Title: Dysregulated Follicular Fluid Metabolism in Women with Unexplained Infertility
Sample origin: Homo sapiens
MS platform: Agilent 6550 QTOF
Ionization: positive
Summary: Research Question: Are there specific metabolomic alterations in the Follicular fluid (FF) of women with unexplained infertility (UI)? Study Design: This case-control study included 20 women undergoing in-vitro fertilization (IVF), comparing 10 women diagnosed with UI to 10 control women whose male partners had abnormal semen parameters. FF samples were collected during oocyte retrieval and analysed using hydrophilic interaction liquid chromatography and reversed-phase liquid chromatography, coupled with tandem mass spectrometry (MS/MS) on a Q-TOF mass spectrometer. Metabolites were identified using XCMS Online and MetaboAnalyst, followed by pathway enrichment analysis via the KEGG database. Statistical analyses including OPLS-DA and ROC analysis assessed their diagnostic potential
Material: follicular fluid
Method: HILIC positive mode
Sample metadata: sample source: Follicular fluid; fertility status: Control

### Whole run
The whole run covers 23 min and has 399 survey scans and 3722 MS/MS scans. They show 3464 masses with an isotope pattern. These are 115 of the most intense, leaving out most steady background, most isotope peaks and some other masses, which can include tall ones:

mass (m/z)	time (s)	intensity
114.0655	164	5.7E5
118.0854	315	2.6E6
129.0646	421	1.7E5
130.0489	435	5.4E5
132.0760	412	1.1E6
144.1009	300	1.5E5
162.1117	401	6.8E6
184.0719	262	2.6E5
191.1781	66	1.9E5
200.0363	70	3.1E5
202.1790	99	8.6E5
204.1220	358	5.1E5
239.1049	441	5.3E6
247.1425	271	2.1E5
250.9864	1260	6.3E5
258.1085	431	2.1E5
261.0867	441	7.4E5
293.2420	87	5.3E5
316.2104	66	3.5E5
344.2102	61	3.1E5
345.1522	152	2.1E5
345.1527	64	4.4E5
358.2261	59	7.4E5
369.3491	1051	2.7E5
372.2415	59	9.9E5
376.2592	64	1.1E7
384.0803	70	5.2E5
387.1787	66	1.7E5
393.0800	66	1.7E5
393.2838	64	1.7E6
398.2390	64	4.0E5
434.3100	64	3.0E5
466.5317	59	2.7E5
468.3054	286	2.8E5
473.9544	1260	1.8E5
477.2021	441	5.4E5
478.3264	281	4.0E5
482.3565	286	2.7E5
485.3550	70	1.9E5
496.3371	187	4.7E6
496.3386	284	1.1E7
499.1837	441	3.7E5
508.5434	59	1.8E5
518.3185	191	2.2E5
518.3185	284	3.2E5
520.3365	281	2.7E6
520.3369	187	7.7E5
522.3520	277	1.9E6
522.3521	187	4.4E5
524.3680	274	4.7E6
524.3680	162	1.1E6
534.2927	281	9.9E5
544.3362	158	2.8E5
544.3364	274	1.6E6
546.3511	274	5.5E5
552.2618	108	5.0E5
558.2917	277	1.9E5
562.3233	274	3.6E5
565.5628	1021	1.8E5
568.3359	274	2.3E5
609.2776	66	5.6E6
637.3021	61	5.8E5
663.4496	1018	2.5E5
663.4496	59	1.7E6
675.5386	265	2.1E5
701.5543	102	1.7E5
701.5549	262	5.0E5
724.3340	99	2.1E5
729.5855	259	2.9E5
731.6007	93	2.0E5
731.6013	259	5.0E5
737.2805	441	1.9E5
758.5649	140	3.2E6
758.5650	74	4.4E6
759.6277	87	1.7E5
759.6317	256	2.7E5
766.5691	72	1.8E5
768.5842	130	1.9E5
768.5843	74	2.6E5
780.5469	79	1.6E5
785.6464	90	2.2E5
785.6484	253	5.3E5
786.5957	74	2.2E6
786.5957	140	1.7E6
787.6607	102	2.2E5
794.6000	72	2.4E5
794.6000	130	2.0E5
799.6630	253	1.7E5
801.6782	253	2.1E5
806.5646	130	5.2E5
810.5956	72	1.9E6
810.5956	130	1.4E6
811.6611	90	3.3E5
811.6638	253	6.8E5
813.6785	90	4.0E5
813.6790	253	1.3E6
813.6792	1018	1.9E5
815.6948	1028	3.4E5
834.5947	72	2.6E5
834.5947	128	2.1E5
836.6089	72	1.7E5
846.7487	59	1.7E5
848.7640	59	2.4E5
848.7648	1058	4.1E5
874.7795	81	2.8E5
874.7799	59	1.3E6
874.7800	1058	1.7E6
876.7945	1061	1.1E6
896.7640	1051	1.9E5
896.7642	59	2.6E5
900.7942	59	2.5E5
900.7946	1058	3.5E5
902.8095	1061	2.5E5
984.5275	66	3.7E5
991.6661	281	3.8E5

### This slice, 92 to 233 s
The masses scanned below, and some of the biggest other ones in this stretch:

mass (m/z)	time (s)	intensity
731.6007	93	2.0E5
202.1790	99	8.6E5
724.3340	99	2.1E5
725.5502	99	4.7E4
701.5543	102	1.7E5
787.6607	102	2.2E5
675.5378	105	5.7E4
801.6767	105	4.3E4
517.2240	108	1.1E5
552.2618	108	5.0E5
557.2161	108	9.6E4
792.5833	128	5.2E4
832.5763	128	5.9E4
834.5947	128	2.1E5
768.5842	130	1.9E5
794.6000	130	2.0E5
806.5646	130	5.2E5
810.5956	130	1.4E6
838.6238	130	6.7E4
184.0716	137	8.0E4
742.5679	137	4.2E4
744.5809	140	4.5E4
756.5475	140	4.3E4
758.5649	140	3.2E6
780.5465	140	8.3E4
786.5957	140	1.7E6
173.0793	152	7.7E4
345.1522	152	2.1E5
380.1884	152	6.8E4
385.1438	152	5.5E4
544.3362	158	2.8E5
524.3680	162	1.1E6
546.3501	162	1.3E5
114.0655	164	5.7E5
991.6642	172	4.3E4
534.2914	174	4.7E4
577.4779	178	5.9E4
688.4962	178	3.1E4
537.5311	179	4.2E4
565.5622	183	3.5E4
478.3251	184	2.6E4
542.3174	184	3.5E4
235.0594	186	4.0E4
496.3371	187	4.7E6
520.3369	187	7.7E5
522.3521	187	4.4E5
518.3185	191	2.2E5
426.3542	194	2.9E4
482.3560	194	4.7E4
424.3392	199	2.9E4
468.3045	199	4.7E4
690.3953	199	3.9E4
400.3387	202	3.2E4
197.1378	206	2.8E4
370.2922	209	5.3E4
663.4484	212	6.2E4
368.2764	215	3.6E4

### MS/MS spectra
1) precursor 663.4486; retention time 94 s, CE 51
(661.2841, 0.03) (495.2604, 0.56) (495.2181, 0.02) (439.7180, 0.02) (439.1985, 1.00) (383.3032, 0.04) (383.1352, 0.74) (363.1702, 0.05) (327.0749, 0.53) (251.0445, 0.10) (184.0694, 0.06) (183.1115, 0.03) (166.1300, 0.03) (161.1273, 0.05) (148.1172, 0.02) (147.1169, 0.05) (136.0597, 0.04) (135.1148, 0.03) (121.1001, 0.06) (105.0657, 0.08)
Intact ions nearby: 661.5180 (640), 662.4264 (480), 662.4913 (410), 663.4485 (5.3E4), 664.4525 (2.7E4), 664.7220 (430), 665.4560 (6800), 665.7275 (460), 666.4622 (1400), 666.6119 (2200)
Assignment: Likely Tris(2,4-di-tert-butylphenyl)phosphate, CC(C)(C)c1ccc(OP(=O)(Oc2ccc(C(C)(C)C)cc2C(C)(C)C)Oc2ccc(C(C)(C)C)cc2C(C)(C)C)c(C(C)(C)C)c1 or a close isomer (C42H63O4P, [M+H]+). Likely class: Organic phosphoric acids and derivatives.
Annotated peaks:
m/z 121.1001 C9H13+
m/z 251.0445 C12H12O4P+
m/z 327.0749 C18H16O4P+
m/z 439.1985 C26H32O4P+
m/z 495.2604 C30H40O4P+ (loss of C12H24)
Chance of each structure for C42H63O4P [M+H]+:
41% Tris(2,4-di-tert-butylphenyl)phosphate, CC(C)(C)c1ccc(OP(=O)(Oc2ccc(C(C)(C)C)cc2C(C)(C)C)Oc2ccc(C(C)(C)C)cc2C(C)(C)C)c(C(C)(C)C)c1
3% tris(3,5-ditert-butylphenyl) phosphate, CC(C)(C)c1cc(OP(=O)(Oc2cc(C(C)(C)C)cc(C(C)(C)C)c2)Oc2cc(C(C)(C)C)cc(C(C)(C)C)c2)cc(C(C)(C)C)c1
56% not listed

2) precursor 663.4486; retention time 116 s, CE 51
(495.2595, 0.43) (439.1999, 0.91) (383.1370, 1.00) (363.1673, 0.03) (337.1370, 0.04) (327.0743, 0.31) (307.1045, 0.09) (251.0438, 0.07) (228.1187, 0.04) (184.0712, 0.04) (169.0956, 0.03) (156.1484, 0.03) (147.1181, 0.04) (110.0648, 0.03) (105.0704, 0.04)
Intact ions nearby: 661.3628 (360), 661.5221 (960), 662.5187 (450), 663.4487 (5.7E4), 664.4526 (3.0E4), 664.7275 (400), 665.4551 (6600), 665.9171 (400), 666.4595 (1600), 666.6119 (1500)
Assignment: Likely Tris(2,4-di-tert-butylphenyl)phosphate, CC(C)(C)c1ccc(OP(=O)(Oc2ccc(C(C)(C)C)cc2C(C)(C)C)Oc2ccc(C(C)(C)C)cc2C(C)(C)C)c(C(C)(C)C)c1 or a close isomer (C42H63O4P, [M+H]+). Likely class: Organic phosphoric acids and derivatives.
Annotated peaks:
m/z 251.0438 C12H12O4P+
m/z 383.1370 C22H24O4P+
m/z 439.1999 C26H32O4P+
Chance of each structure for C42H63O4P [M+H]+:
41% Tris(2,4-di-tert-butylphenyl)phosphate, CC(C)(C)c1ccc(OP(=O)(Oc2ccc(C(C)(C)C)cc2C(C)(C)C)Oc2ccc(C(C)(C)C)cc2C(C)(C)C)c(C(C)(C)C)c1
3% tris(3,5-ditert-butylphenyl) phosphate, CC(C)(C)c1cc(OP(=O)(Oc2cc(C(C)(C)C)cc(C(C)(C)C)c2)Oc2cc(C(C)(C)C)cc(C(C)(C)C)c2)cc(C(C)(C)C)c1
56% not listed

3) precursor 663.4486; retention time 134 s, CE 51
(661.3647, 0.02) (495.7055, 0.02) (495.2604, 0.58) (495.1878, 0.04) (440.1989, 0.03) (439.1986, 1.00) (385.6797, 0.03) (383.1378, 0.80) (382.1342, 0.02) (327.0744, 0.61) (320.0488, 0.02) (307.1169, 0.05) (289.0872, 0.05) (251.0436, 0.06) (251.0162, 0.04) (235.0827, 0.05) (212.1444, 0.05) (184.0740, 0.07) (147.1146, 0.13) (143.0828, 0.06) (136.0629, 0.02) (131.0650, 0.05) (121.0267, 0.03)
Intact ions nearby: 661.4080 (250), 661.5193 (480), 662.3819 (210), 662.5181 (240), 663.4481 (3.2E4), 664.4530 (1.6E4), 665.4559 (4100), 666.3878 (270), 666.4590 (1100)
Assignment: Likely Tris(2,4-di-tert-butylphenyl)phosphate, CC(C)(C)c1ccc(OP(=O)(Oc2ccc(C(C)(C)C)cc2C(C)(C)C)Oc2ccc(C(C)(C)C)cc2C(C)(C)C)c(C(C)(C)C)c1 or a close isomer (C42H63O4P, [M+H]+). Likely class: Organic phosphoric acids and derivatives.
Annotated peaks:
m/z 327.0744 C18H16O4P+
m/z 383.1378 C22H24O4P+
m/z 439.1986 C26H32O4P+
m/z 495.2604 C30H40O4P+ (loss of C12H24)
Chance of each structure for C42H63O4P [M+H]+:
41% Tris(2,4-di-tert-butylphenyl)phosphate, CC(C)(C)c1ccc(OP(=O)(Oc2ccc(C(C)(C)C)cc2C(C)(C)C)Oc2ccc(C(C)(C)C)cc2C(C)(C)C)c(C(C)(C)C)c1
3% tris(3,5-ditert-butylphenyl) phosphate, CC(C)(C)c1cc(OP(=O)(Oc2cc(C(C)(C)C)cc(C(C)(C)C)c2)Oc2cc(C(C)(C)C)cc(C(C)(C)C)c2)cc(C(C)(C)C)c1
56% not listed

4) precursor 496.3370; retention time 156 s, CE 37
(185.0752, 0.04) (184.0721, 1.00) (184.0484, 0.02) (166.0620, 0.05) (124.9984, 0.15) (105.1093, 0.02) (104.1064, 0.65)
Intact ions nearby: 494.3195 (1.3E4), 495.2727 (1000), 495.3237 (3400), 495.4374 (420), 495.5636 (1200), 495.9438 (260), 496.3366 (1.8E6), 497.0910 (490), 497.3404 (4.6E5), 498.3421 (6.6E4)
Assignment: lysophosphatidylcholine; LPC 16:0; C24H50NO7P; [M+H]+.
Annotated peaks:
m/z 104.1064 C5H14NO+
m/z 124.9984 C2H6O4P+
m/z 166.0620 C5H13NO3P+
m/z 184.0721 C5H15NO4P+

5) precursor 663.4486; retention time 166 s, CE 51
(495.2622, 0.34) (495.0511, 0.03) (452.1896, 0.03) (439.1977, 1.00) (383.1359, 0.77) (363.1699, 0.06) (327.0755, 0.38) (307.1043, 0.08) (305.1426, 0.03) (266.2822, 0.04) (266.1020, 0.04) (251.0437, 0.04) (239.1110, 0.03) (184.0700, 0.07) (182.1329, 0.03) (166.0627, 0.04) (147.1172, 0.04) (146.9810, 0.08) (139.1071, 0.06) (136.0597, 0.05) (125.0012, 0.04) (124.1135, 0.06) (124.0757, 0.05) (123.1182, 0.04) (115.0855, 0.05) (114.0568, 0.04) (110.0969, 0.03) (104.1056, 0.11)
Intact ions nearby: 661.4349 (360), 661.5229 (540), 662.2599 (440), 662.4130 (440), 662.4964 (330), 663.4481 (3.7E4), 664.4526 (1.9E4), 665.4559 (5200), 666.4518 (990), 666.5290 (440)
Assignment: Ion formula C42H64O4P+; adduct and structure open. Much of the strong signal is not assigned to this ion.

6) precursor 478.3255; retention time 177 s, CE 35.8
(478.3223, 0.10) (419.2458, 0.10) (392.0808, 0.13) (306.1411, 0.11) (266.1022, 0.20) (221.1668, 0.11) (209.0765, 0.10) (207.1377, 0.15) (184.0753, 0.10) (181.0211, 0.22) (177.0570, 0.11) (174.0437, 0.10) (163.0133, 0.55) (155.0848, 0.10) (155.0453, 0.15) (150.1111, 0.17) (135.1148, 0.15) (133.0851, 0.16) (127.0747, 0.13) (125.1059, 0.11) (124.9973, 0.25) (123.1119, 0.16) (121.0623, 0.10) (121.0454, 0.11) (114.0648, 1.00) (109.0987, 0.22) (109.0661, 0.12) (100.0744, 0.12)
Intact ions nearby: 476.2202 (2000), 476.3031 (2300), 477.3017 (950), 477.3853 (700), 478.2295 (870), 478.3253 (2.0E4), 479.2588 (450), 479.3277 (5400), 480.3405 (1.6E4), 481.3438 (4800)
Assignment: Best ion formula, uncertain: C24H49NO6P+. A better scan would help confirm this.

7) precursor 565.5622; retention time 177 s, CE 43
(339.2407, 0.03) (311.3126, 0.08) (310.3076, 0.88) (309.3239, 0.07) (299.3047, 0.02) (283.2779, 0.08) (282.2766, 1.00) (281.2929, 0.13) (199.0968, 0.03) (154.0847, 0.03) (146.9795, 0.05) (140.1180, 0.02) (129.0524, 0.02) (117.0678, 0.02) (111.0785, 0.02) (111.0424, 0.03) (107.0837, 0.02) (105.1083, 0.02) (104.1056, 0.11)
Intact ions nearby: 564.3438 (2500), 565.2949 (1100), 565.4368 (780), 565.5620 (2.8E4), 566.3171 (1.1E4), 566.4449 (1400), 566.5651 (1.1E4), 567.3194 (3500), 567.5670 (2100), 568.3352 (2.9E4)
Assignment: Likely N-[2-(hexadecanoylamino)ethyl]octadecanamide, CCCCCCCCCCCCCCCCCC(=O)NCCNC(=O)CCCCCCCCCCCCCCC or a close isomer (C36H72N2O2, [M+H]+).
Annotated peaks:
m/z 104.1056 C5H14NO+
m/z 281.2929 C18H37N2+
m/z 282.2766 C18H36NO+
m/z 309.3239 C20H41N2+
m/z 310.3076 C20H40NO+

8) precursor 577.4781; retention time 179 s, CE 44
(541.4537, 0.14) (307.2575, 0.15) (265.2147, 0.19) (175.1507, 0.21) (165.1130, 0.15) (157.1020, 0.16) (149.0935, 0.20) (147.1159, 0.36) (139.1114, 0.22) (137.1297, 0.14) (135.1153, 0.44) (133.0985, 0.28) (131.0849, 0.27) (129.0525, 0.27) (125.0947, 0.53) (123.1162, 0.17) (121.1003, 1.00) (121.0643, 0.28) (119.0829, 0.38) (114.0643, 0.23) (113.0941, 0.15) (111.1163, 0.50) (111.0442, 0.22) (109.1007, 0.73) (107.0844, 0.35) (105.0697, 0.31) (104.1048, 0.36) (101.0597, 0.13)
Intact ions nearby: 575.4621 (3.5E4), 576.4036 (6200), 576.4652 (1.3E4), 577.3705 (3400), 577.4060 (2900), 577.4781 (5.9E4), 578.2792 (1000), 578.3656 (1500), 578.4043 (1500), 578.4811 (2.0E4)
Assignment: Fragments with one fitting formula: 147.1159 C11H15+, 135.1153 C10H15+, 131.0849 C10H11+, 125.0947 C8H13O+, 123.1162 C9H15+, 121.1003 C9H13+, 111.1163 C8H15+, 109.1007 C8H13+, 107.0844 C8H11+.

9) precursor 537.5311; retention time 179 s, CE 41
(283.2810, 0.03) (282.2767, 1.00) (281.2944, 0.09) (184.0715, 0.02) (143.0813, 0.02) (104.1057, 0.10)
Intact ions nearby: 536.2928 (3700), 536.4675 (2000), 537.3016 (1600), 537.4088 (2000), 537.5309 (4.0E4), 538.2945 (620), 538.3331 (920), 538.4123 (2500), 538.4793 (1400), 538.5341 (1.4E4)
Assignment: Ion formula C34H69N2O2+; adduct and structure open.
Annotated peaks:
m/z 104.1057 C5H14NO+
m/z 282.2767 C18H36NO+

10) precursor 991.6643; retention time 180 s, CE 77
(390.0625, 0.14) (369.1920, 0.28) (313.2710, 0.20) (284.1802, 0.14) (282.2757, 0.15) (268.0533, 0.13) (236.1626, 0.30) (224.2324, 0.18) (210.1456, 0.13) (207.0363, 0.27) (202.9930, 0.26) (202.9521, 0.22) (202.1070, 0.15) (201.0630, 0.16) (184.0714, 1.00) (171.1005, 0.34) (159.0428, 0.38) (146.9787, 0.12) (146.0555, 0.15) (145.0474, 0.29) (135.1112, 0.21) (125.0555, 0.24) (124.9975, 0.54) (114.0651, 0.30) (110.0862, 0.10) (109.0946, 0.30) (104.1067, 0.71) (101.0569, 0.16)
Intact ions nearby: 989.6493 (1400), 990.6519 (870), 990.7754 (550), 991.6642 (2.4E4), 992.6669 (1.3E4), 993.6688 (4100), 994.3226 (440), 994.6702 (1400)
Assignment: Best ion formula, uncertain: C48H101N2O14P2+. Another ion of the same compound would help confirm this.
Annotated peaks:
m/z 104.1067 C5H14NO+
m/z 124.9975 C4HN2O3+
m/z 125.0555 C2H9N2O4+
m/z 135.1112 C5H15N2O2+
m/z 145.0474 C6H9O4+
m/z 146.9787 C3HNO6+•
m/z 171.1005 C9H15O3+
m/z 184.0714 C5H15NO4P+
m/z 202.9930 C3H8O8P+
m/z 207.0363 C2H12N2O7P+
m/z 236.1626 C14H22NO2+
m/z 313.2710 C19H37O3+

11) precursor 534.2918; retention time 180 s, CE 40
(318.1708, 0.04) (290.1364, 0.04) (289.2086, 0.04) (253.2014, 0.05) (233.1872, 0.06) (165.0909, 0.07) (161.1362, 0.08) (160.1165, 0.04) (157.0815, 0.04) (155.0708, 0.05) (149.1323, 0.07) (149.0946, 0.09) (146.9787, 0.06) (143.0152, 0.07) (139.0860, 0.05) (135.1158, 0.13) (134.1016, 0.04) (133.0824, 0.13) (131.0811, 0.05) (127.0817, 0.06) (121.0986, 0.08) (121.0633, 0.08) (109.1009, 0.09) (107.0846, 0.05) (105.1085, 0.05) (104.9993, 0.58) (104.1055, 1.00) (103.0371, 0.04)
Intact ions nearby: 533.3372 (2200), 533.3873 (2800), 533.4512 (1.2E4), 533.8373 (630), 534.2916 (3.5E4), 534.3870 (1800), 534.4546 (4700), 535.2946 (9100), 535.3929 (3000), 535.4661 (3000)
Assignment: Probably LPC 16:0, C24H50NO7P, as [M+K]+. A better scan would help confirm this.
Annotated peaks:
m/z 103.0371 C4H7O3+
m/z 104.1055 C5H14NO+
m/z 107.0846 C8H11+
m/z 109.1009 C8H13+
m/z 121.0633 C8H9O+
m/z 135.1158 C10H15+
m/z 149.0946 C10H13O+
m/z 233.1872 C16H25O+

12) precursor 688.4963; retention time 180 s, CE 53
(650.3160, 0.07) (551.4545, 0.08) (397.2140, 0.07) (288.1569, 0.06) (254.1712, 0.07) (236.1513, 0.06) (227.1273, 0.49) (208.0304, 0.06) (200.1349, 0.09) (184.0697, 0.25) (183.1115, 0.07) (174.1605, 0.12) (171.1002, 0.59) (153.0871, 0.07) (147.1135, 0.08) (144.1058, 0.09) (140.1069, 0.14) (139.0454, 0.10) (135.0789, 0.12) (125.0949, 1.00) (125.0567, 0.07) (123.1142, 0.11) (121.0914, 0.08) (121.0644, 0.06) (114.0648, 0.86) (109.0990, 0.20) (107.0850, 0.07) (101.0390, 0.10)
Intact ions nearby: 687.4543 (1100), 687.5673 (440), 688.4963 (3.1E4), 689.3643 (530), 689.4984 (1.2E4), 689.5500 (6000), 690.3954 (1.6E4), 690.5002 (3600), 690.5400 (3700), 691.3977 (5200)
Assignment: Fragments with one fitting formula: 171.1002 C9H15O3+, 135.0789 C9H11O+, 125.0949 C8H13O+, 114.0648 C4H8N3O+, 107.0850 C8H11+.

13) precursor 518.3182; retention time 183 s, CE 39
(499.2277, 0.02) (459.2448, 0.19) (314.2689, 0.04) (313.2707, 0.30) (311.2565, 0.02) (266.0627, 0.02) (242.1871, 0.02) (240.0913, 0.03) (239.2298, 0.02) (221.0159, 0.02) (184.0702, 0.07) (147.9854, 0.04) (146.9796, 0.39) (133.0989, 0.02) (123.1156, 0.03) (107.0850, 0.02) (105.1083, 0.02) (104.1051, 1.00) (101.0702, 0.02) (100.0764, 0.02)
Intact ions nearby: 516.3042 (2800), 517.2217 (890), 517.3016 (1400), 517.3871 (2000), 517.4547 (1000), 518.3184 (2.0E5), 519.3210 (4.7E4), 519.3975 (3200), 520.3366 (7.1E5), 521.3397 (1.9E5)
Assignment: This mass peaks at the same time as that of scan 4, and the two masses fit one molecule, C24H50NO7P, as [M+H]+ there and [M+Na]+ here. So this ion is probably C24H50NNaO7P+.
Annotated peaks:
m/z 104.1051 C5H14NO+
m/z 146.9796 C2H5NaO4P+
m/z 313.2707 C19H37O3+
m/z 459.2448 C21H41NaO7P+ (loss of C3H9N)

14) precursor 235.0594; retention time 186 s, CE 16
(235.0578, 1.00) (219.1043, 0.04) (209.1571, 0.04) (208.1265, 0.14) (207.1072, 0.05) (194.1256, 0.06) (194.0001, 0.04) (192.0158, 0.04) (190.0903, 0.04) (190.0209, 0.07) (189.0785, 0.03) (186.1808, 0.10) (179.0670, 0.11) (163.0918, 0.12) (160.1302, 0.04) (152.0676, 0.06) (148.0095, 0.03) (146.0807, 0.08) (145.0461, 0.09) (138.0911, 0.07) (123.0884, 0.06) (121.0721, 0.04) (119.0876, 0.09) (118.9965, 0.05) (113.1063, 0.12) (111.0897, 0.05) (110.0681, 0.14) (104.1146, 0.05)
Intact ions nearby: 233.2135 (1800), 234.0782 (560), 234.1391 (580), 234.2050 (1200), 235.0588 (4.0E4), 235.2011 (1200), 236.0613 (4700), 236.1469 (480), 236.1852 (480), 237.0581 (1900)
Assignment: No annotation.

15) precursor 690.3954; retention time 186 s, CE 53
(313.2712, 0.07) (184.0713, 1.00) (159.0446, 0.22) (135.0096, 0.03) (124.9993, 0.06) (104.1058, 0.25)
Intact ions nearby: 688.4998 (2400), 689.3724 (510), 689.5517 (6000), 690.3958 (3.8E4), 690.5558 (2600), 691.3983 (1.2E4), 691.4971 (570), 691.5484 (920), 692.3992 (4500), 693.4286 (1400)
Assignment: Probably PC 26:4;O3, C34H60NO11P, as [M+H]+.
Annotated peaks:
m/z 104.1058 C5H14NO+
m/z 124.9993 C2H6O4P+
m/z 184.0713 C5H15NO4P+
m/z 313.2712 C19H37O3+

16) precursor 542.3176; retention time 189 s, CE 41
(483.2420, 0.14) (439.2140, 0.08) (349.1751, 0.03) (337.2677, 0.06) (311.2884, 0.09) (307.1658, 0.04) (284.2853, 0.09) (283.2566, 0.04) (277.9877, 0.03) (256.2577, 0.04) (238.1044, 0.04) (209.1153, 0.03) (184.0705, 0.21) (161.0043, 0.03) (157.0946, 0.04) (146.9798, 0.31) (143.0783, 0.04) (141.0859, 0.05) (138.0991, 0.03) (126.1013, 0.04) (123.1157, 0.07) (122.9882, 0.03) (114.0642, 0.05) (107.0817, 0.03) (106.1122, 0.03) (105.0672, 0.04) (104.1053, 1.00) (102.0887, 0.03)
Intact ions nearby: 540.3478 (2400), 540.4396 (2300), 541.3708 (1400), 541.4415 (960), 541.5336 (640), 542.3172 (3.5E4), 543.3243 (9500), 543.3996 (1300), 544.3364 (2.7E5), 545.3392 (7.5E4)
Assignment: Tentatively the lipid LPC 18:2 (C26H50NO7P, [M+Na]+).
Annotated peaks:
m/z 104.1053 C5H14NO+
m/z 123.1157 C9H15+
m/z 146.9798 C2H5NaO4P+
m/z 238.1044 C12H16NO4+
m/z 337.2677 C19H38NaO3+

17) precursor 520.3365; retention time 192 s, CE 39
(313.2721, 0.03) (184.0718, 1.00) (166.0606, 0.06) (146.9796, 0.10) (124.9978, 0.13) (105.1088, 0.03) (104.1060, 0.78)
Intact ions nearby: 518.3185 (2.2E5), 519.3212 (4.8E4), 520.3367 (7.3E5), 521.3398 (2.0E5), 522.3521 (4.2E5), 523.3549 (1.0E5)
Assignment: Elutes with scan 16, and the two masses fit one molecule, C26H50NO7P, as [M+Na]+ there and [M+H]+ here. The ion is then C26H51NO7P+.
Annotated peaks:
m/z 104.1060 C5H14NO+
m/z 124.9978 C2H6O4P+
m/z 166.0606 C5H13NO3P+
m/z 184.0718 C5H15NO4P+

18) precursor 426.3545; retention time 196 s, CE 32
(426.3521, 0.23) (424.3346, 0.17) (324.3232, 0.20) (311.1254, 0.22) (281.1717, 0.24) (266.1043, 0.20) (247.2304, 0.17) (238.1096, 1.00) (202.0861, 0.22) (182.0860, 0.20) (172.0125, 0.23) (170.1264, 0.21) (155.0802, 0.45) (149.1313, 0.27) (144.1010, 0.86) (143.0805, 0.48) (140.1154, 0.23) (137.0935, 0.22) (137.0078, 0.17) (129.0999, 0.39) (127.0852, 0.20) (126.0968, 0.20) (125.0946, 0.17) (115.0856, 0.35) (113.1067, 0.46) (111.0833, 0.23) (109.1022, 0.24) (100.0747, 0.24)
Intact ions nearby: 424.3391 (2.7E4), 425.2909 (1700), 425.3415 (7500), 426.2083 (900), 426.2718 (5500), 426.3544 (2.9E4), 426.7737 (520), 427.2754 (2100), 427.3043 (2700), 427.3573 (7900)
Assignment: Best ion formula, uncertain: C25H48NO4+. A better scan would help confirm this. Much of the strong signal is not assigned to this ion.

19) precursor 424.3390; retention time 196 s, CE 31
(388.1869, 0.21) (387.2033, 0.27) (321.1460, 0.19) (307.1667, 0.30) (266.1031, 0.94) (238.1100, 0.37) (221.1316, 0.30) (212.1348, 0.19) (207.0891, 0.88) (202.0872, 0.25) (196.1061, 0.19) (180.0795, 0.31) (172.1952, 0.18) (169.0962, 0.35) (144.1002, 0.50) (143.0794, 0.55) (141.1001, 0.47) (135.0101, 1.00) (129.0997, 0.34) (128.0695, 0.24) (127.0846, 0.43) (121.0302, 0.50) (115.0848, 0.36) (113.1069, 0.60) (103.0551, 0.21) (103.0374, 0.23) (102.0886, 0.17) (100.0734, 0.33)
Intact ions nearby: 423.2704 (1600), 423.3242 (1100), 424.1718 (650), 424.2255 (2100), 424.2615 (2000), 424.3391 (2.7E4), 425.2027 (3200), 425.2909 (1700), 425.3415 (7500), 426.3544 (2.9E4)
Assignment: Fragments with one fitting formula: 169.0962 C8H13N2O2+, 128.0695 C6H10NO2+.

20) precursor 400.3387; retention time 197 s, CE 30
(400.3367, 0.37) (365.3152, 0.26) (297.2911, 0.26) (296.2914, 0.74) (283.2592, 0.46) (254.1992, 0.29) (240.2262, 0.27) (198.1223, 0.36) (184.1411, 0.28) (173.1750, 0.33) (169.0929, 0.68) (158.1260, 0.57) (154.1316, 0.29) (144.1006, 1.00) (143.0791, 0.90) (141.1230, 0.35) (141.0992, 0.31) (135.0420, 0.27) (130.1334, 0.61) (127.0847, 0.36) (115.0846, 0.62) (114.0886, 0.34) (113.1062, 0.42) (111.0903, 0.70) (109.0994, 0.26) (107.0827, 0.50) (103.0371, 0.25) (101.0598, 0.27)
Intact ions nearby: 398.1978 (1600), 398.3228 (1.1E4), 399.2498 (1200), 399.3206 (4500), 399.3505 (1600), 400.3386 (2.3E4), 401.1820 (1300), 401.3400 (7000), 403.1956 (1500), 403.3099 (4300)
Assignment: Best ion formula, uncertain: C23H46NO4+. Much of the strong signal is not assigned to this ion.

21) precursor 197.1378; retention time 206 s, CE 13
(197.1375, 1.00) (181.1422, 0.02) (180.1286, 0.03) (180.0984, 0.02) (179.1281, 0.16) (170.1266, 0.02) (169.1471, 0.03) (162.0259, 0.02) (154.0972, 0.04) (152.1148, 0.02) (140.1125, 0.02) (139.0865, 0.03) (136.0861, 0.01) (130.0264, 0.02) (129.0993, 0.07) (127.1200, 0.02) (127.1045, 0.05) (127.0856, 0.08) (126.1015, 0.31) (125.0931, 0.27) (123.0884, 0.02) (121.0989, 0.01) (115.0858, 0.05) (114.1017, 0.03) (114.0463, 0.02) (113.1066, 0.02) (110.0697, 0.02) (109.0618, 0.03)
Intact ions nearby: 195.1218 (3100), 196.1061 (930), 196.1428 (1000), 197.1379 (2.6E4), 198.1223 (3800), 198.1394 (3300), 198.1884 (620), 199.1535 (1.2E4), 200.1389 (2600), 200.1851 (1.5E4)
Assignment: Losses from the precursor: H2O to 179.1281. Fragments with one fitting formula: 127.0856 C6H11N2O+, 126.1015 C6H12N3+, 115.0858 C5H11N2O+, 114.1017 C5H12N3+, 113.1066 C6H13N2+.

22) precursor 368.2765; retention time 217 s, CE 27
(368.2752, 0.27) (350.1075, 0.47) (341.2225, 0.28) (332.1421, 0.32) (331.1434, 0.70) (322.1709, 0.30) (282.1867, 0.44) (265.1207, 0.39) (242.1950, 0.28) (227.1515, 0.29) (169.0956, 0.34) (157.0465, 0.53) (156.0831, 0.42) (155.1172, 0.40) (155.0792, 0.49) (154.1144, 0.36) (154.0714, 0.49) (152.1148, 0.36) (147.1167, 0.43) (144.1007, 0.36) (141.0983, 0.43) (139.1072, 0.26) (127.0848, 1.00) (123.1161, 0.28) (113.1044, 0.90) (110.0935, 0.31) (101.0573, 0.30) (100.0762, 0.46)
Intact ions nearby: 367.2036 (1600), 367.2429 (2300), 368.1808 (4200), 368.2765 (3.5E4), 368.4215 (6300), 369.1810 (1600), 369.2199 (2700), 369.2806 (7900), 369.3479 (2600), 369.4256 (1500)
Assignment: Best ion formula, uncertain: C21H38NO4+. A better scan would help confirm this.

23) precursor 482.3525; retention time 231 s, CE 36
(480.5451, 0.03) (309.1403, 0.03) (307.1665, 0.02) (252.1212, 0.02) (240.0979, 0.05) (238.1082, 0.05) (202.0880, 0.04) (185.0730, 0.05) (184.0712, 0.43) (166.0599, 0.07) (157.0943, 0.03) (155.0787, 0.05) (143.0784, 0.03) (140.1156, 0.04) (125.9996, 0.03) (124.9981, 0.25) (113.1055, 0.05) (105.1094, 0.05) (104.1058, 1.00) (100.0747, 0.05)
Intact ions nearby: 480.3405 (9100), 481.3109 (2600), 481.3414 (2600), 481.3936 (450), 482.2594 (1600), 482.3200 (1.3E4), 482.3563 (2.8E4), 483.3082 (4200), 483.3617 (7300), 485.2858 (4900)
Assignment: Fragments with one fitting formula: 104.1058 C5H14NO+, 100.0747 C5H10NO+. Often a marker: 104.1058 (choline); isomers are possible.

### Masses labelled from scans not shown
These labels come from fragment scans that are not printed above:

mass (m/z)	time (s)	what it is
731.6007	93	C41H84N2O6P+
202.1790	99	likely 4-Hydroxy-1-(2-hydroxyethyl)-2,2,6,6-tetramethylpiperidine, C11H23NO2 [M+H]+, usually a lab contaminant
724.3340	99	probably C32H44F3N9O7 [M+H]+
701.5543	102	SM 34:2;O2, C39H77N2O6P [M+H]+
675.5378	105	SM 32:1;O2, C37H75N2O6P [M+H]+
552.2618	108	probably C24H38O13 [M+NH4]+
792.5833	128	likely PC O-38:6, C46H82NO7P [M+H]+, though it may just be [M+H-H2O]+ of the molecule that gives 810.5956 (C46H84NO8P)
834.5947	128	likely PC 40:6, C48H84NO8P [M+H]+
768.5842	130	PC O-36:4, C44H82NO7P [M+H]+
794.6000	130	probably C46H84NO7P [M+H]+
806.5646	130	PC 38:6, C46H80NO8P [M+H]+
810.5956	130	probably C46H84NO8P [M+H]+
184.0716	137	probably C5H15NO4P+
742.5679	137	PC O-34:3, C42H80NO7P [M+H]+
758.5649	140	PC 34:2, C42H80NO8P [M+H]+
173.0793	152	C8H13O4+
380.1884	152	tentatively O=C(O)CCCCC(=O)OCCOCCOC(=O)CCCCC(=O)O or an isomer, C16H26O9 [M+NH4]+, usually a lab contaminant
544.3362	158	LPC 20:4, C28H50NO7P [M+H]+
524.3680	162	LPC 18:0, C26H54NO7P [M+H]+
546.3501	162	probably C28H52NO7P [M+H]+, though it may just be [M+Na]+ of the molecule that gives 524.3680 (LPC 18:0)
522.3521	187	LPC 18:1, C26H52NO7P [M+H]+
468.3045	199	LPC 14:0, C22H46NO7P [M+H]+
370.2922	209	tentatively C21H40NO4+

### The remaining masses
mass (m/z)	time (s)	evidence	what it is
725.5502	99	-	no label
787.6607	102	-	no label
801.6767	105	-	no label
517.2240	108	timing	probably [M+H-H2O]+ of the molecule that gives 552.2618 (C24H38O13)
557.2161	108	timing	probably [M+Na]+ of the molecule that gives 552.2618 (C24H38O13)
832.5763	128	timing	probably [M+Na]+ of the molecule that gives 810.5956 (C46H84NO8P)
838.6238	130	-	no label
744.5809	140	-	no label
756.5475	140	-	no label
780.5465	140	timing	probably [M+Na]+ of the molecule that gives 758.5649 (PC 34:2)
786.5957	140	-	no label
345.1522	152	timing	probably [M+H-H2O]+ of the molecule that gives 380.1884 (tentatively O=C(O)CCCCC(=O)OCCOCCOC(=O)CCCCC(=O)O or an isomer), usually a lab contaminant
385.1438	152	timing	probably [M+Na]+ of the molecule that gives 380.1884 (tentatively O=C(O)CCCCC(=O)OCCOCCOC(=O)CCCCC(=O)O or an isomer), usually a lab contaminant
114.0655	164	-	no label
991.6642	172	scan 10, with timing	probably [2M+H]+ of the molecule that gives 534.2914 (likely LPC 16:0)
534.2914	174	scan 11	likely LPC 16:0, C24H50NO7P [M+K]+
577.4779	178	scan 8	no label
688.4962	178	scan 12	no label
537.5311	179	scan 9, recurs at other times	C34H69N2O2+ (perhaps background, or a peak's tail)
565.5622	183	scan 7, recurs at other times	likely N-[2-(hexadecanoylamino)ethyl]octadecanamide or an isomer, C36H72N2O2 [M+H]+, usually a lab contaminant (perhaps background, or a peak's tail)
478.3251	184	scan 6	tentatively C24H49NO6P+
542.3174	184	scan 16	tentatively LPC 18:2, C26H50NO7P [M+Na]+
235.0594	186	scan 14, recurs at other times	no label (perhaps background, or a peak's tail)
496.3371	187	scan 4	LPC 16:0, C24H50NO7P [M+H]+
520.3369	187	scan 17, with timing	probably [M+H]+ of the molecule that gives 542.3174 (tentatively LPC 18:2)
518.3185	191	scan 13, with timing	probably [M+Na]+ of the molecule that gives 496.3371 (LPC 16:0)
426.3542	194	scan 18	tentatively C25H48NO4+ (the spectrum may be mixed)
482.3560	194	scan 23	no label
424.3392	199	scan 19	no label
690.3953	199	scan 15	likely PC 26:4;O3, C34H60NO11P [M+H]+
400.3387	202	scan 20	tentatively C23H46NO4+ (the spectrum may be mixed)
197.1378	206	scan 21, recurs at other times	no label (perhaps background, or a peak's tail)
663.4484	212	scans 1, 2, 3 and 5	likely Tris(2,4-di-tert-butylphenyl)phosphate or an isomer, C42H63O4P [M+H]+, usually a lab contaminant
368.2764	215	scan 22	tentatively C21H38NO4+

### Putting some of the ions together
- At 108 s, 3 masses probably come from one molecule, C24H38O13: 552.2618 [M+NH4]+, 557.2161 [M+Na]+ and 517.2240 [M+H-H2O]+.
- At 130 s, 2 masses probably come from one molecule, C46H84NO8P: 810.5956 [M+H]+ and 832.5763 [M+Na]+.
- At 140 s, 2 masses probably come from one molecule, PC 34:2 (C42H80NO8P): 758.5649 [M+H]+ and 780.5465 [M+Na]+.
- At 152 s, 3 masses probably come from one molecule, tentatively O=C(O)CCCCC(=O)OCCOCCOC(=O)CCCCC(=O)O or an isomer (C16H26O9), usually a lab contaminant: 380.1884 [M+NH4]+, 385.1438 [M+Na]+ and 345.1522 [M+H-H2O]+.
- At 174 s, 2 masses probably come from one molecule, likely LPC 16:0 (C24H50NO7P): 534.2914 [M+K]+ and 991.6642 [2M+H]+.
- At 184 s, 2 masses probably come from one molecule, tentatively LPC 18:2 (C26H50NO7P): 542.3174 [M+Na]+ and 520.3369 [M+H]+.
- At 187 s, 2 masses probably come from one molecule, LPC 16:0 (C24H50NO7P): 496.3371 [M+H]+ and 518.3185 [M+Na]+.